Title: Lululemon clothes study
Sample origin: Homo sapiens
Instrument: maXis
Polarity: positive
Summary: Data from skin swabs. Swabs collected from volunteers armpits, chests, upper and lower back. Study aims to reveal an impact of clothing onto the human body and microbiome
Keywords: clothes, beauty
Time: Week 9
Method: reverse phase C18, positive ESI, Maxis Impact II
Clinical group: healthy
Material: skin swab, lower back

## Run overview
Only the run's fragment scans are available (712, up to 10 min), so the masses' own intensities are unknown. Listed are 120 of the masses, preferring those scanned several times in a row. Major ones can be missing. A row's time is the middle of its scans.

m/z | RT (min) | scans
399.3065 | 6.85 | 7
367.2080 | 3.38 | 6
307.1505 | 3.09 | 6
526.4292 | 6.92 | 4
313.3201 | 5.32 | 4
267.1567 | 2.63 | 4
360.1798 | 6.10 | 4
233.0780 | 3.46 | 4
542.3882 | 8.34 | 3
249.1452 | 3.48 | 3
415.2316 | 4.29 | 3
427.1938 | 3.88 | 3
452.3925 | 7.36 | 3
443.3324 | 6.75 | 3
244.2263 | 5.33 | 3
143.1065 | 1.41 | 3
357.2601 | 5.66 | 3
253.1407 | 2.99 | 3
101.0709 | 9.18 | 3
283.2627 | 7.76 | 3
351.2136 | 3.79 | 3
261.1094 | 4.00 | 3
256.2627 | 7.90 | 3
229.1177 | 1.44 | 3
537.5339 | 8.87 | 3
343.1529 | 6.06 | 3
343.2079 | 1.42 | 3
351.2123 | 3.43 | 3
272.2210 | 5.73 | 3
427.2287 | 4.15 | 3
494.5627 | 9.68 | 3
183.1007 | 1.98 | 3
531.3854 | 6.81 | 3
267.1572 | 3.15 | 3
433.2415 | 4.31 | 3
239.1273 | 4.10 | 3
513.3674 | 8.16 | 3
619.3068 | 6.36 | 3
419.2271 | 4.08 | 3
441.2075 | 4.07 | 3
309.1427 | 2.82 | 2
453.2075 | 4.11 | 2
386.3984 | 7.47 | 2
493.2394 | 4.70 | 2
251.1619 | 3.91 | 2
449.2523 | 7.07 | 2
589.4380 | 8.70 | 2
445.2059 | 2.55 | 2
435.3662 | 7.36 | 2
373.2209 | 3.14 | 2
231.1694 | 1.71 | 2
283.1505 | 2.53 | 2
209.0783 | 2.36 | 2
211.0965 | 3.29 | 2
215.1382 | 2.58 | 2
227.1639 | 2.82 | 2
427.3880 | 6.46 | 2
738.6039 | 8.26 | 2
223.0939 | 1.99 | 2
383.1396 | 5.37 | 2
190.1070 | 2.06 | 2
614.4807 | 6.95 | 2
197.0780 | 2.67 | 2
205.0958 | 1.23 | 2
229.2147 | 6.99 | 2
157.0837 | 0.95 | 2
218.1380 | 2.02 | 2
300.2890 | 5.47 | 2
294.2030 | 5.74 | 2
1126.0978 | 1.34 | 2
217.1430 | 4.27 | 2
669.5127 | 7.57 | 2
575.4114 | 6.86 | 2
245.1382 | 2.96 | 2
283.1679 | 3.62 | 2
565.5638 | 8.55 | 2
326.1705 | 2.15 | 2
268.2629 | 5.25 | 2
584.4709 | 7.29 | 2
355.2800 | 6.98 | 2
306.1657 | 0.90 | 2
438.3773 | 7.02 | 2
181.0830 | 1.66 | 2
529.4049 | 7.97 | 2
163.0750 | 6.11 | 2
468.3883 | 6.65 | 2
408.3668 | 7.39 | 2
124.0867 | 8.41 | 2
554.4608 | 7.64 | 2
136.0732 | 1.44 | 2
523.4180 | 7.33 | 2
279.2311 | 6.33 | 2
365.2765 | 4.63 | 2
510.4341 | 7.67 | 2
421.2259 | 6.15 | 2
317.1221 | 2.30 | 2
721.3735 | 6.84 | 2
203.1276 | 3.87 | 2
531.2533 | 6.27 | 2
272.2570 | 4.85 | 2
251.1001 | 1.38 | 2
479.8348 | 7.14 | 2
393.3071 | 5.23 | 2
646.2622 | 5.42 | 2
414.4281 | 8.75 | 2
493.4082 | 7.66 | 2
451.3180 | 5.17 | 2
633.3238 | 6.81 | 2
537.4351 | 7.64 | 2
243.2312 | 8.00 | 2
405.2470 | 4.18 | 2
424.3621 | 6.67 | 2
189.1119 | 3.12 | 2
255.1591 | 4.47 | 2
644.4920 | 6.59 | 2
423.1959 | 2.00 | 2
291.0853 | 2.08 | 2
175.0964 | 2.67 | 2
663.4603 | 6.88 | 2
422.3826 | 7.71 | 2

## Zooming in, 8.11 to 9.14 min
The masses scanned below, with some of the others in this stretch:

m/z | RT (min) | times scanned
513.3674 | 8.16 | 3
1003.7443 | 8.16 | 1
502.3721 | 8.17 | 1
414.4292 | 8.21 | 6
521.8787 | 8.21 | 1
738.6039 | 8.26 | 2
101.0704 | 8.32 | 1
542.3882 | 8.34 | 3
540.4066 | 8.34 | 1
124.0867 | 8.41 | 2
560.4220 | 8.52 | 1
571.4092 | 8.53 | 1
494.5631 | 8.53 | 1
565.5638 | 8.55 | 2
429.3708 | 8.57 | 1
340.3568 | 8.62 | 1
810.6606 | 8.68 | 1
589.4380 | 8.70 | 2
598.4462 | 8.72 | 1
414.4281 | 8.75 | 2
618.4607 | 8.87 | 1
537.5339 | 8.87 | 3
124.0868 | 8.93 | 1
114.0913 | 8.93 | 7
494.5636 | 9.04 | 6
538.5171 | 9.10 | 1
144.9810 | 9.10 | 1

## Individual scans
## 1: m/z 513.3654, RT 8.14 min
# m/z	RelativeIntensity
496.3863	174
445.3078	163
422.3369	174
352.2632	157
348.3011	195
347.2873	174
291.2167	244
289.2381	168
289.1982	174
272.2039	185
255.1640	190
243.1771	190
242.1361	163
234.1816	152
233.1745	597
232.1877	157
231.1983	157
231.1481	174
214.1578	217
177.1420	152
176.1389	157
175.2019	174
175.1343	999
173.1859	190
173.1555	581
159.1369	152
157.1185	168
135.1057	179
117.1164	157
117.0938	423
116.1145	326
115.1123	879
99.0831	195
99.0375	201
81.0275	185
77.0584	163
Neutral losses: C5H8 to 445.3078. Low-mass fragments fit 77.0584 C3H9O2+.

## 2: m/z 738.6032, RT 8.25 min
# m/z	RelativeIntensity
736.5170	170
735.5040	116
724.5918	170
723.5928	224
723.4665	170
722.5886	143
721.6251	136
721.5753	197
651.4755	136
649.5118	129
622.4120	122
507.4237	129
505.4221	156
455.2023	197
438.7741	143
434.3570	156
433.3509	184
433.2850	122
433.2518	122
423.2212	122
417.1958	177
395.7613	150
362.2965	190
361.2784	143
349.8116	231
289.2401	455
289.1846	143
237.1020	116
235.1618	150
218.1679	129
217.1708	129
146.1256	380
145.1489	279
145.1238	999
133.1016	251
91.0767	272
Neutral losses: NH3 to 721.5753. Low-mass fragments fit 91.0767 C4H11O2+.

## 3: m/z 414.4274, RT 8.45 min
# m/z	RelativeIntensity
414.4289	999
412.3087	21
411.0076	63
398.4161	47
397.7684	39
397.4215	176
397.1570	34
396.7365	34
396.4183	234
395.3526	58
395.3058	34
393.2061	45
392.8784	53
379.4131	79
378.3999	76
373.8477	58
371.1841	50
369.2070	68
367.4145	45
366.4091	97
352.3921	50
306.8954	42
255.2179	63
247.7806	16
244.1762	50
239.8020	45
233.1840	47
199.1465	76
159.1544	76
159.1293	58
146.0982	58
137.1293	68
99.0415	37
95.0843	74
Best ion formula, uncertain: C26H56NO2+. A better scan would help confirm this.

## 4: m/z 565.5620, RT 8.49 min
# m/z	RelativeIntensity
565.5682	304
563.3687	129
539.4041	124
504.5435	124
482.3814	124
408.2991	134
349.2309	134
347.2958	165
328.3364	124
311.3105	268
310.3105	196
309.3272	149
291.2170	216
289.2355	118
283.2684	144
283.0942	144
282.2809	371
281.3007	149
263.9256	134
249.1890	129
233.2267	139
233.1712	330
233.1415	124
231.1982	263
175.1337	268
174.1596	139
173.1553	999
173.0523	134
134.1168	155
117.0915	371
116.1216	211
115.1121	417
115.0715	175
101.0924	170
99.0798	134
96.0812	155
The ion is C36H73N2O2+. A better scan would help confirm this.

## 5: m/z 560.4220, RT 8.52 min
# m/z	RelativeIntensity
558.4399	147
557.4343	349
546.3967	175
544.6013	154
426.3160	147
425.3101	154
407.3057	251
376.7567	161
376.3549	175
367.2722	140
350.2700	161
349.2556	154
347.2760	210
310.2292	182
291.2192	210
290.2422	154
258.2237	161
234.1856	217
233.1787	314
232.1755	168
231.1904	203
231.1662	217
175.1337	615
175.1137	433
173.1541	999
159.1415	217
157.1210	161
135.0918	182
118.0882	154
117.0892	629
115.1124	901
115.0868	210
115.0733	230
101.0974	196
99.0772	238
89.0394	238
Low-mass fragments fit 118.0882 C5H12NO2+, 115.0868 C5H11N2O+.

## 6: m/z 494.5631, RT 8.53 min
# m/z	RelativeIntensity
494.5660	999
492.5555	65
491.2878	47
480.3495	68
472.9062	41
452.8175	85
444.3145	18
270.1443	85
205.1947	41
Best ion formula, uncertain: C34H72N+. A better scan would help confirm this.

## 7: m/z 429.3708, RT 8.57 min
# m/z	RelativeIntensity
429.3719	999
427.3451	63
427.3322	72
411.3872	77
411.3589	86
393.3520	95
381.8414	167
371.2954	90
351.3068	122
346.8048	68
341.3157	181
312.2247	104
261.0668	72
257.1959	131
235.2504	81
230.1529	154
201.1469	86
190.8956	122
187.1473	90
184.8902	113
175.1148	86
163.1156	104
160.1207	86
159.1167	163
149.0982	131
Best ion formula, uncertain: C29H49O2+. A better scan would help confirm this.

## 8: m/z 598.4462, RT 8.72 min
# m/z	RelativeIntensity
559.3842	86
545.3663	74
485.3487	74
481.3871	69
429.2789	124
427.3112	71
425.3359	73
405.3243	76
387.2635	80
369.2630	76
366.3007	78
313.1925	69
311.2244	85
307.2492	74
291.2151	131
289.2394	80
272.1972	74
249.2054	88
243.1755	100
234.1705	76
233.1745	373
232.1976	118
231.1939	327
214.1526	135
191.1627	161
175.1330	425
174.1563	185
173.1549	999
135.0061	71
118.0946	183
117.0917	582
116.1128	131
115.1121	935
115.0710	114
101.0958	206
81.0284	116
Ion C30H64NO10+, likely [M+NH4]+ of C30H60O10; structure open.
Assigned peaks: m/z 485.3487 C27H49O7+ | m/z 481.3871 C29H53O5+ | m/z 405.3243 C22H45O6+ | m/z 307.2492 C16H35O5+ | m/z 291.2151 C15H31O5+ | m/z 289.2394 C16H33O4+ | m/z 249.2054 C13H29O4+ | m/z 243.1755 C17H23O+ | m/z 234.1705 C11H24NO4+ | m/z 233.1745 C12H25O4+ | m/z 231.1939 C13H27O3+ | m/z 191.1627 C10H23O3+ | m/z 175.1330 C9H19O3+ | m/z 173.1549 C10H21O2+ | m/z 117.0917 C6H13O2+ | m/z 115.1121 C7H15O+ | m/z 101.0958 C6H13O+

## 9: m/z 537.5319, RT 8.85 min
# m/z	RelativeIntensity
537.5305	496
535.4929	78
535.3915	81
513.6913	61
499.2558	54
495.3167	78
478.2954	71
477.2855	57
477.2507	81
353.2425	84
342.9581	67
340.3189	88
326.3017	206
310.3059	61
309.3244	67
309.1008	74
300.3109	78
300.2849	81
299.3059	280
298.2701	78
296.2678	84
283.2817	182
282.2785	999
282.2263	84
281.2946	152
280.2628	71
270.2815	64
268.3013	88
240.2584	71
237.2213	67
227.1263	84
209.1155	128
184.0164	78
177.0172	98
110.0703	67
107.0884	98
Tentatively N-[2-(hexadecanoylamino)ethyl]hexadecanamide, CCCCCCCCCCCCCCCC(=O)NCCNC(=O)CCCCCCCCCCCCCCC or a related isomer (C34H68N2O2, [M+H]+). A better scan would help confirm this.
Assigned peaks: m/z 537.5305 C34H69N2O2+ precursor | m/z 340.3189 C21H42NO2+ | m/z 326.3017 C20H40NO2+ | m/z 309.3244 C20H41N2+ | m/z 299.3059 C18H39N2O+ | m/z 282.2785 C18H36NO+ | m/z 281.2946 C18H37N2+ | m/z 280.2628 C18H34NO+ | m/z 270.2815 C17H36NO+ | m/z 268.3013 C18H38N+ | m/z 237.2213 C16H29O+

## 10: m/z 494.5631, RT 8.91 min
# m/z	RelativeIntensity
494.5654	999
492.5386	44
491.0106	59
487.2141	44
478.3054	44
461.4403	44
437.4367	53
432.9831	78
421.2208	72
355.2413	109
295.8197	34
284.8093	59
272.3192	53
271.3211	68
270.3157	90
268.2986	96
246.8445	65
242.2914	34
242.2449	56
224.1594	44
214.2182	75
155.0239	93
Best ion formula, uncertain: C34H72N+. A better scan would help confirm this.

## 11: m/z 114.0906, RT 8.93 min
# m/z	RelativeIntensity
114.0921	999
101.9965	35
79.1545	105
The ion is C6H12NO+. A better scan would help confirm this.

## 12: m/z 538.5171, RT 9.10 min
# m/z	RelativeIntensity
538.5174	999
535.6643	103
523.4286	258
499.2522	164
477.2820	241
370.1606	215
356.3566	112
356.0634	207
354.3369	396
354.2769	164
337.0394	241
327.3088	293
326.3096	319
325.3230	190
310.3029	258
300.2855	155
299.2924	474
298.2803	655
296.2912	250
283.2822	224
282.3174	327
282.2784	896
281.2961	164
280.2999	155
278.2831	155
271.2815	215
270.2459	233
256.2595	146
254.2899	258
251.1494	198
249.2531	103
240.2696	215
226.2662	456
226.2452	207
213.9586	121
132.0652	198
Best ion formula, uncertain: C34H68NO3+.

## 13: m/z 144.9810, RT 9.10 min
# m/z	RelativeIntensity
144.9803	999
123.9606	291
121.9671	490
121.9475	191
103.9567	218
Reads as inorganic or metal-containing ion.

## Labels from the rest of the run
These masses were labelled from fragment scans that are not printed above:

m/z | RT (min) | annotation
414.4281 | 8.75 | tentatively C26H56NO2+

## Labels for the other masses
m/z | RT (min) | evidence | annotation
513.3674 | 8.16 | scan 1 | unknown
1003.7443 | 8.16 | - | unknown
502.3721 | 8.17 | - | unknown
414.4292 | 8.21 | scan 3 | tentatively C26H56NO2+
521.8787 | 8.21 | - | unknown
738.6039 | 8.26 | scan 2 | unknown
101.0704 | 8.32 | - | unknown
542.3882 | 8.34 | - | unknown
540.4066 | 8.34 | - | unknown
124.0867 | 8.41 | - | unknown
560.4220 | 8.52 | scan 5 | unknown
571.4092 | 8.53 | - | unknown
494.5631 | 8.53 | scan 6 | tentatively C34H72N+
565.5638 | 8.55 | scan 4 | probably C36H73N2O2+
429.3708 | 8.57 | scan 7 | tentatively C29H49O2+
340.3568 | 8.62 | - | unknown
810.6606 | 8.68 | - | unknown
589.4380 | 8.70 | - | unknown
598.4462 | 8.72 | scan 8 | probably C30H60O10 [M+NH4]+
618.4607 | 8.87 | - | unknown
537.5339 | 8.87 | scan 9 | tentatively N-[2-(hexadecanoylamino)ethyl]hexadecanamide or an isomer, C34H68N2O2 [M+H]+, usually a lab contaminant
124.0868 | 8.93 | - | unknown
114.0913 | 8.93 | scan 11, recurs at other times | probably C6H12NO+ (perhaps background, or a peak's tail)
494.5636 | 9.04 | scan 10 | tentatively C34H72N+
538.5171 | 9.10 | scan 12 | tentatively C34H68NO3+
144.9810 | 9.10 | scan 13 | probably an inorganic or metal-containing ion